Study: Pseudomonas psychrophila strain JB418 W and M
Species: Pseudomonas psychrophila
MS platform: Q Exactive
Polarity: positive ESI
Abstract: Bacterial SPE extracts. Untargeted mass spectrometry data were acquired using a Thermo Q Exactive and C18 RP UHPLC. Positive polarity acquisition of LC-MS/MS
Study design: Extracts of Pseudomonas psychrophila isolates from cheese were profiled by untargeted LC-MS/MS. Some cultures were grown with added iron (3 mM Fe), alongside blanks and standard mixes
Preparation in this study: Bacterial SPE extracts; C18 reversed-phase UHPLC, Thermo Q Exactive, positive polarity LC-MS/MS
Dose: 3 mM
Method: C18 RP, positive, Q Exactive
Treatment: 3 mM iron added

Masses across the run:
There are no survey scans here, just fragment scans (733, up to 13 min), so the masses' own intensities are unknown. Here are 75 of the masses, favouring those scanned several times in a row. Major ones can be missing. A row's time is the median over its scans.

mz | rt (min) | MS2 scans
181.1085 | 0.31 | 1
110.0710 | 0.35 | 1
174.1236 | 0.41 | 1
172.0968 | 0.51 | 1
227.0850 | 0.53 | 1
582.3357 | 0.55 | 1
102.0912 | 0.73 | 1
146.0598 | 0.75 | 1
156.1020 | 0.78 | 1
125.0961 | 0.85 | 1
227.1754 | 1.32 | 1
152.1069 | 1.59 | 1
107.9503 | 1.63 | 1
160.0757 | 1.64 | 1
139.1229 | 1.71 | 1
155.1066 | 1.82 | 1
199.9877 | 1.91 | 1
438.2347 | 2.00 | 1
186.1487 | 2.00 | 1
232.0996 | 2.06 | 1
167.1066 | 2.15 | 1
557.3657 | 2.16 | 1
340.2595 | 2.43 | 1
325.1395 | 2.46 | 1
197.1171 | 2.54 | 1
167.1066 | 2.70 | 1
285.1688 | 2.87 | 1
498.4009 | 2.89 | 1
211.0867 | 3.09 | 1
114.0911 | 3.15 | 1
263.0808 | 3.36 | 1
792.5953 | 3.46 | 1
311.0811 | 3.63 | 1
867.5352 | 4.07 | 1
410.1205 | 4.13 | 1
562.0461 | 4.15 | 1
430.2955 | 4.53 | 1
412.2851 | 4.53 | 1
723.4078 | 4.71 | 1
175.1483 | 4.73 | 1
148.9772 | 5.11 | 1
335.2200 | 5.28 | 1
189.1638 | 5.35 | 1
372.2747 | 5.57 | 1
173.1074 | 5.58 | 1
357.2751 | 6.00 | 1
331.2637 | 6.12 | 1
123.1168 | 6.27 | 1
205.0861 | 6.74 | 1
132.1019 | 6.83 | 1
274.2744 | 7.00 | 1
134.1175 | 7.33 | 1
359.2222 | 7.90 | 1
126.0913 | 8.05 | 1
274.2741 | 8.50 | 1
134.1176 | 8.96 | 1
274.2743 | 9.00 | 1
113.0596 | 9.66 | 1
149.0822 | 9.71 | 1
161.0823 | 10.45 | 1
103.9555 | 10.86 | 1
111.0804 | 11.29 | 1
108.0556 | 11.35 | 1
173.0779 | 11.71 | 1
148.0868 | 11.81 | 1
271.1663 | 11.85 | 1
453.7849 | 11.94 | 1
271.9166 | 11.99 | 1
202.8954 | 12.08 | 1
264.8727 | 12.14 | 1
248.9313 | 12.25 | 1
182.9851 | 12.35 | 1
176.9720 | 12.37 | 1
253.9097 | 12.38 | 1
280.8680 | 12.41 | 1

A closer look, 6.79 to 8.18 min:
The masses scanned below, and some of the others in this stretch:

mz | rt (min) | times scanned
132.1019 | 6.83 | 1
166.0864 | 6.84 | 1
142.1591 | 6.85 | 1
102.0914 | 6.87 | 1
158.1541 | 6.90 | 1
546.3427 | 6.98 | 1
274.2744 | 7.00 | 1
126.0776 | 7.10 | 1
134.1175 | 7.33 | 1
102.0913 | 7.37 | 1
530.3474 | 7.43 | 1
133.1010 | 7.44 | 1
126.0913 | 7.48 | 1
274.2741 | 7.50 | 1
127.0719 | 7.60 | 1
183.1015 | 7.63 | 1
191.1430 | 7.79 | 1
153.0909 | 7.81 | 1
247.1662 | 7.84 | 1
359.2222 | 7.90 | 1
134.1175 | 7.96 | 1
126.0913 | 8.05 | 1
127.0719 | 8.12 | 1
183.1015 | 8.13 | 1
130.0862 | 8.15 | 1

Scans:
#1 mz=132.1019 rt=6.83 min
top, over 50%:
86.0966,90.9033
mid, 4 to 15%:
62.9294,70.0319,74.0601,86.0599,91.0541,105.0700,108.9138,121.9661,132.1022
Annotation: Ion C6H14NO2+, likely [M+H]+ of C6H13NO2; structure open. Much of the strong signal is not assigned to this ion.

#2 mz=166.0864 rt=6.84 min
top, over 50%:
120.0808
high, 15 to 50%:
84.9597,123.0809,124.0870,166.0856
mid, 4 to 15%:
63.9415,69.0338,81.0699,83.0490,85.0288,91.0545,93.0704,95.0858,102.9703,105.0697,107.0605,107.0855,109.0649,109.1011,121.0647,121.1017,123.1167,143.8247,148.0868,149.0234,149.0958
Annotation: Ion C9H12NO2+, likely [M+H]+ of C9H11NO2; structure open.
Assigned peaks:
  69.0338 = C4H5O+ loss of C5H7NO
  81.0699 = C6H9+ loss of C3H3NO2
  83.0490 = C5H7O+ loss of C4H5NO
  85.0288 = C4H5O2+ loss of C5H7N
  91.0545 = C7H7+ loss of C2H5NO2
  93.0704 = C7H9+ loss of C2H3NO2
  95.0858 = C7H11+ loss of C2HNO2
  105.0697 = C8H9+ loss of CH3NO2
  107.0855 = C8H11+ loss of CHNO2
  109.0649 = C7H9O+ loss of C2H3NO
  120.0808 = C8H10N+ loss of CH2O2
  121.0647 = C8H9O+ loss of CH3NO
  123.0809 = C8H11O+ loss of HNCO
  166.0856 = C9H12NO2+ precursor

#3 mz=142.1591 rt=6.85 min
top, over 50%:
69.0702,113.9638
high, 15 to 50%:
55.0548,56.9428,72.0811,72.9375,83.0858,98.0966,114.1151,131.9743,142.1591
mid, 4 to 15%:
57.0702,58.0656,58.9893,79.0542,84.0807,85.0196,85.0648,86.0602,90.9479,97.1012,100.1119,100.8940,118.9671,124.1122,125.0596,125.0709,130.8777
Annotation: Composition C9H20N+; not identified further.
Assigned peaks:
  55.0548 = C4H7+ loss of C5H13N
  57.0702 = C4H9+ loss of C5H11N
  58.0656 = C3H8N+ loss of C6H12
  69.0702 = C5H9+ loss of C4H11N
  72.0811 = C4H10N+ loss of C5H10
  83.0858 = C6H11+ loss of C3H9N
  84.0807 = C5H10N+ loss of C4H10
  97.1012 = C7H13+ loss of C2H7N
  98.0966 = C6H12N+ loss of C3H8
  100.1119 = C6H14N+ loss of C3H6
  142.1591 = C9H20N+ precursor

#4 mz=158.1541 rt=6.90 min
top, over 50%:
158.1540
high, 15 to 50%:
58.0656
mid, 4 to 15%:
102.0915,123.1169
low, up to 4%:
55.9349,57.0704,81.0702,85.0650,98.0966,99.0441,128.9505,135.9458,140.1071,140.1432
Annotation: [M+H]+ of C9H19NO, probably 2,2,6,6-Tetramethyl-4-piperidinol, CC1(C)CC(O)CC(C)(C)N1.
Assigned peaks:
  57.0704 = C4H9+ loss of C5H11NO
  58.0656 = C3H8N+ loss of C6H12O
  81.0702 = C6H9+
  85.0650 = C5H9O+ loss of C4H11N
  98.0966 = C6H12N+ loss of C3H8O
  102.0915 = C5H12NO+ loss of C4H8
  123.1169 = C9H15+ loss of H2O + NH3
  140.1432 = C9H18N+ loss of H2O
  158.1540 = C9H20NO+ precursor
Possible structures for C9H19NO [M+H]+ (probability):
  75% 2,2,6,6-Tetramethyl-4-piperidinol, CC1(C)CC(O)CC(C)(C)N1
  25% other

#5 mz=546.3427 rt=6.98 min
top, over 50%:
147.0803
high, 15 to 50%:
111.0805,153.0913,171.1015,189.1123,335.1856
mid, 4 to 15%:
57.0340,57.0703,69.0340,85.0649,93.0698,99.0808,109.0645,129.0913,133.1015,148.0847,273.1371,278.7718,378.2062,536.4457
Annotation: Tentative composition C31H48NO7+.
Assigned peaks:
  57.0340 = C3H5O+
  57.0703 = C4H9+
  69.0340 = C4H5O+
  85.0649 = C5H9O+
  93.0698 = C7H9+
  99.0808 = C6H11O+
  109.0645 = C7H9O+
  111.0805 = C7H11O+
  129.0913 = C7H13O2+
  133.1015 = C10H13+
  147.0803 = C10H11O+
  153.0913 = C9H13O2+
  171.1015 = C9H15O3+
  189.1123 = C9H17O4+
  335.1856 = C19H27O5+

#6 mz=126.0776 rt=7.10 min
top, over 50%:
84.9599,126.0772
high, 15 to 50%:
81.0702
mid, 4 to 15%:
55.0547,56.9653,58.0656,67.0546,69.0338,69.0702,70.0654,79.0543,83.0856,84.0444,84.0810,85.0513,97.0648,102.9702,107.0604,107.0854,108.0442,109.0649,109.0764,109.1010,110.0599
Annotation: Tentative composition C4H8N5+.

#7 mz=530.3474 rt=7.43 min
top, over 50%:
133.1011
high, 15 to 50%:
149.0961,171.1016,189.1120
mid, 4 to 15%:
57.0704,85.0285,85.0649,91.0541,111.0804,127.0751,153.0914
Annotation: Composition C31H48NO6+; not identified further.
Assigned peaks:
  57.0704 = C4H9+
  85.0285 = C4H5O2+
  85.0649 = C5H9O+
  91.0541 = C7H7+
  111.0804 = C7H11O+
  127.0751 = C7H11O2+
  133.1011 = C10H13+
  149.0961 = C10H13O+
  153.0914 = C9H13O2+
  171.1016 = C9H15O3+
  189.1120 = C9H17O4+

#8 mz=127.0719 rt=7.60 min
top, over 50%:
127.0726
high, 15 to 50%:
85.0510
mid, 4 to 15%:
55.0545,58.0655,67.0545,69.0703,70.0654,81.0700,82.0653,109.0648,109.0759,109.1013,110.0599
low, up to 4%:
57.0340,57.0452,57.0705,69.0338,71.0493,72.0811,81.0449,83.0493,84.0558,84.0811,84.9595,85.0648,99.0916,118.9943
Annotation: Fragments with one fitting formula: 84.0558 C3H6N3+, 58.0655 C3H8N+.

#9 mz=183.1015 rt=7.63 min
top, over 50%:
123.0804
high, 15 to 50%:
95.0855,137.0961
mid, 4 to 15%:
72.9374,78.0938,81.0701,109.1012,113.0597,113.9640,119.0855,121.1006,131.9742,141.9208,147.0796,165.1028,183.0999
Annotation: Ion C10H15O3+, likely [M+H]+ of C10H14O3; structure open.
Assigned peaks:
  81.0701 = C6H9+ loss of C4H6O3
  95.0855 = C7H11+ loss of C3H4O3
  109.1012 = C8H13+ loss of C2H2O3
  113.0597 = C6H9O2+ loss of C4H6O
  119.0855 = C9H11+ loss of CH2O2 + H2O
  121.1006 = C9H13+ loss of CH2O3
  123.0804 = C8H11O+ loss of C2H4O2
  137.0961 = C9H13O+ loss of CH2O2
  147.0796 = C10H11O+ loss of 2 H2O
  183.0999 = C10H15O3+ precursor

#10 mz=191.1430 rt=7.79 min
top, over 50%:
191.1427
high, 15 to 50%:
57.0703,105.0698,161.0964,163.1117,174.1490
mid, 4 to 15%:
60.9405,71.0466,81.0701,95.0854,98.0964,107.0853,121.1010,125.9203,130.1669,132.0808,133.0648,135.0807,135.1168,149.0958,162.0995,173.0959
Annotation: Composition C13H19O+; not identified further.
Assigned peaks:
  57.0703 = C4H9+ loss of C9H10O
  81.0701 = C6H9+ loss of C7H10O
  95.0854 = C7H11+ loss of C6H8O
  105.0698 = C8H9+ loss of C5H10O
  107.0853 = C8H11+ loss of C5H8O
  121.1010 = C9H13+ loss of C4H6O
  133.0648 = C9H9O+ loss of C4H10
  135.0807 = C9H11O+ loss of C4H8
  135.1168 = C10H15+ loss of C3H4O
  149.0958 = C10H13O+ loss of C3H6
  161.0964 = C11H13O+ loss of C2H6
  163.1117 = C11H15O+ loss of C2H4
  191.1427 = C13H19O+ precursor

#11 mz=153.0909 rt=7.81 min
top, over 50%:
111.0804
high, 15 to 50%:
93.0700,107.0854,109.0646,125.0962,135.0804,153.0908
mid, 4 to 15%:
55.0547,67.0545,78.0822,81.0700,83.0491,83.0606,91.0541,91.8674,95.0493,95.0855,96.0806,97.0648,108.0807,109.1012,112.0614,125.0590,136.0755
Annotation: Composition C9H13O2+; not identified further.
Assigned peaks:
  55.0547 = C4H7+ loss of C5H6O2
  67.0545 = C5H7+ loss of C4H6O2
  81.0700 = C6H9+ loss of C3H4O2
  83.0491 = C5H7O+ loss of C4H6O
  91.0541 = C7H7+ loss of C2H6O2
  93.0700 = C7H9+ loss of C2H4O2
  95.0493 = C6H7O+ loss of C3H6O
  95.0855 = C7H11+ loss of C2H2O2
  97.0648 = C6H9O+ loss of C3H4O
  107.0854 = C8H11+ loss of CH2O2
  109.0646 = C7H9O+ loss of C2H4O
  109.1012 = C8H13+ loss of CO2
  111.0804 = C7H11O+ loss of C2H2O
  125.0590 = C7H9O2+ loss of C2H4
  125.0962 = C8H13O+ loss of CO
  135.0804 = C9H11O+ loss of H2O
  153.0908 = C9H13O2+ precursor

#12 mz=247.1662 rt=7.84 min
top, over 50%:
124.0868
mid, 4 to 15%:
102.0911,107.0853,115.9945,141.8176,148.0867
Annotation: Composition C12H19N6+; not identified further.
Assigned peaks:
  107.0853 = C8H11+ loss of C4H8N6
  124.0868 = C6H10N3+ loss of C6H9N3
  148.0867 = C8H10N3+ loss of C4H9N3

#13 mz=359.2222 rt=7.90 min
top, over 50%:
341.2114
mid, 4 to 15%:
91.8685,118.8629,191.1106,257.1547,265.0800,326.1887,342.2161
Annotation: Ion C22H31O4+, likely [M+H]+ of C22H30O4; structure open.
Assigned peaks:
  341.2114 = C22H29O3+ loss of H2O
Possible structures for C22H30O4 [M+H]+ (probability):
  44% delta(9)-Tetrahydrocannabinolic acid, CCCCCc1cc2c(c(O)c1C(=O)O)C1C=C(C)CCC1C(C)(C)O2
  12% CCCCCc1cc2c(c(O)c1C(=O)O)C1C3C(CCC3(C)O2)C1(C)C
  8% CCCCCc1cc2c3c(c1C(=O)O)OC1(C)CCC(C3C1)C(C)(C)O2
  6% Thca-b, CCCCCc1cc(O)c2c(c1C(=O)O)OC(C)(C)C1CCC(C)=CC21
  6% CCCCc1cc2c(c(O)c1C(=O)O)C1(C)C=C(C)CCC1C(C)(C)O2
  24% other

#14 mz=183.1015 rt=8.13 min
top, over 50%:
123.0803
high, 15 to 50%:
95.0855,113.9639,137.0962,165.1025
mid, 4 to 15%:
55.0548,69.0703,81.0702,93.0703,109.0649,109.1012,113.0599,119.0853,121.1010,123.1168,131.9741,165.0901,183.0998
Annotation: Ion C10H15O3+, likely [M+H]+ of C10H14O3; structure open.
Assigned peaks:
  55.0548 = C4H7+ loss of C6H8O3
  69.0703 = C5H9+ loss of C5H6O3
  81.0702 = C6H9+ loss of C4H6O3
  93.0703 = C7H9+ loss of C3H6O3
  95.0855 = C7H11+ loss of C3H4O3
  109.0649 = C7H9O+ loss of C3H6O2
  109.1012 = C8H13+ loss of C2H2O3
  113.0599 = C6H9O2+ loss of C4H6O
  119.0853 = C9H11+ loss of CH2O2 + H2O
  121.1010 = C9H13+ loss of CH2O3
  123.0803 = C8H11O+ loss of C2H4O2
  137.0962 = C9H13O+ loss of CH2O2
  165.0901 = C10H13O2+ loss of H2O
  183.0998 = C10H15O3+ precursor

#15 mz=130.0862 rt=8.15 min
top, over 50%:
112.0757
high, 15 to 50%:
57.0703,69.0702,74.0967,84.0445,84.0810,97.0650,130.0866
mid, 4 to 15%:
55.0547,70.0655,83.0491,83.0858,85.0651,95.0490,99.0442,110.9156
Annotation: Composition C6H12NO2+; not identified further. Class: Organonitrogen compounds.
Assigned peaks:
  55.0547 = C4H7+ loss of C2H5NO2
  57.0703 = C4H9+ loss of C2H3NO2
  69.0702 = C5H9+ loss of CH3NO2
  70.0655 = C4H8N+ loss of C2H4O2
  74.0967 = C4H12N+ loss of C2O2
  83.0491 = C5H7O+ loss of CH5NO
  84.0445 = C4H6NO+ loss of C2H6O
  84.0810 = C5H10N+ loss of CH2O2
  85.0651 = C5H9O+ loss of CH3NO
  95.0490 = C6H7O+ loss of H2O + NH3
  99.0442 = C5H7O2+ loss of CH5N
  112.0757 = C6H10NO+ loss of H2O
  130.0866 = C6H12NO2+ precursor

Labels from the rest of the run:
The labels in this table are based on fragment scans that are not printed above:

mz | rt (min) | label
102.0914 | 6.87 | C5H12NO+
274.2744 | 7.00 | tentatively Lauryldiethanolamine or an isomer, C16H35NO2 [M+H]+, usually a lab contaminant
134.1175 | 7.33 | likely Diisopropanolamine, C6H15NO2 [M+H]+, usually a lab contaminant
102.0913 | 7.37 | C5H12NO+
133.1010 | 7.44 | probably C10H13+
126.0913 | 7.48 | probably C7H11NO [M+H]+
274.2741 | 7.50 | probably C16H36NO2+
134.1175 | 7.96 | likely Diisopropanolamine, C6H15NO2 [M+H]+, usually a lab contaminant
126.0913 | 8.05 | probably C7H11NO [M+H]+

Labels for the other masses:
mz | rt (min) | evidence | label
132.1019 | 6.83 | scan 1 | probably C6H13NO2 [M+H]+ (the spectrum may be mixed)
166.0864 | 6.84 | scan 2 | probably C9H11NO2 [M+H]+
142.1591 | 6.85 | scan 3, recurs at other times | C9H20N+ (perhaps background, or a peak's tail)
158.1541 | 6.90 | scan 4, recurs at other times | likely 2,2,6,6-Tetramethyl-4-piperidinol, C9H19NO [M+H]+, usually a lab contaminant (perhaps background, or a peak's tail)
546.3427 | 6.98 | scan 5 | tentatively C31H48NO7+
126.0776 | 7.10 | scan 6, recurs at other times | tentatively C4H8N5+ (perhaps background, or a peak's tail)
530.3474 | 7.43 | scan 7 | C31H48NO6+
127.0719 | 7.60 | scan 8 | unlabelled
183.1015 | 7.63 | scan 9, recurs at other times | probably C10H14O3 [M+H]+ (perhaps background, or a peak's tail)
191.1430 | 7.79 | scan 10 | C13H19O+
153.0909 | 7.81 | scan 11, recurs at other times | C9H13O2+ (perhaps background, or a peak's tail)
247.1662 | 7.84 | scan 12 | C12H19N6+
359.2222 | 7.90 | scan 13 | probably C22H30O4 [M+H]+
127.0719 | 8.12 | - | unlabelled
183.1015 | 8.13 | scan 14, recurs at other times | probably C10H14O3 [M+H]+ (perhaps background, or a peak's tail)
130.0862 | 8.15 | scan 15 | C6H12NO2+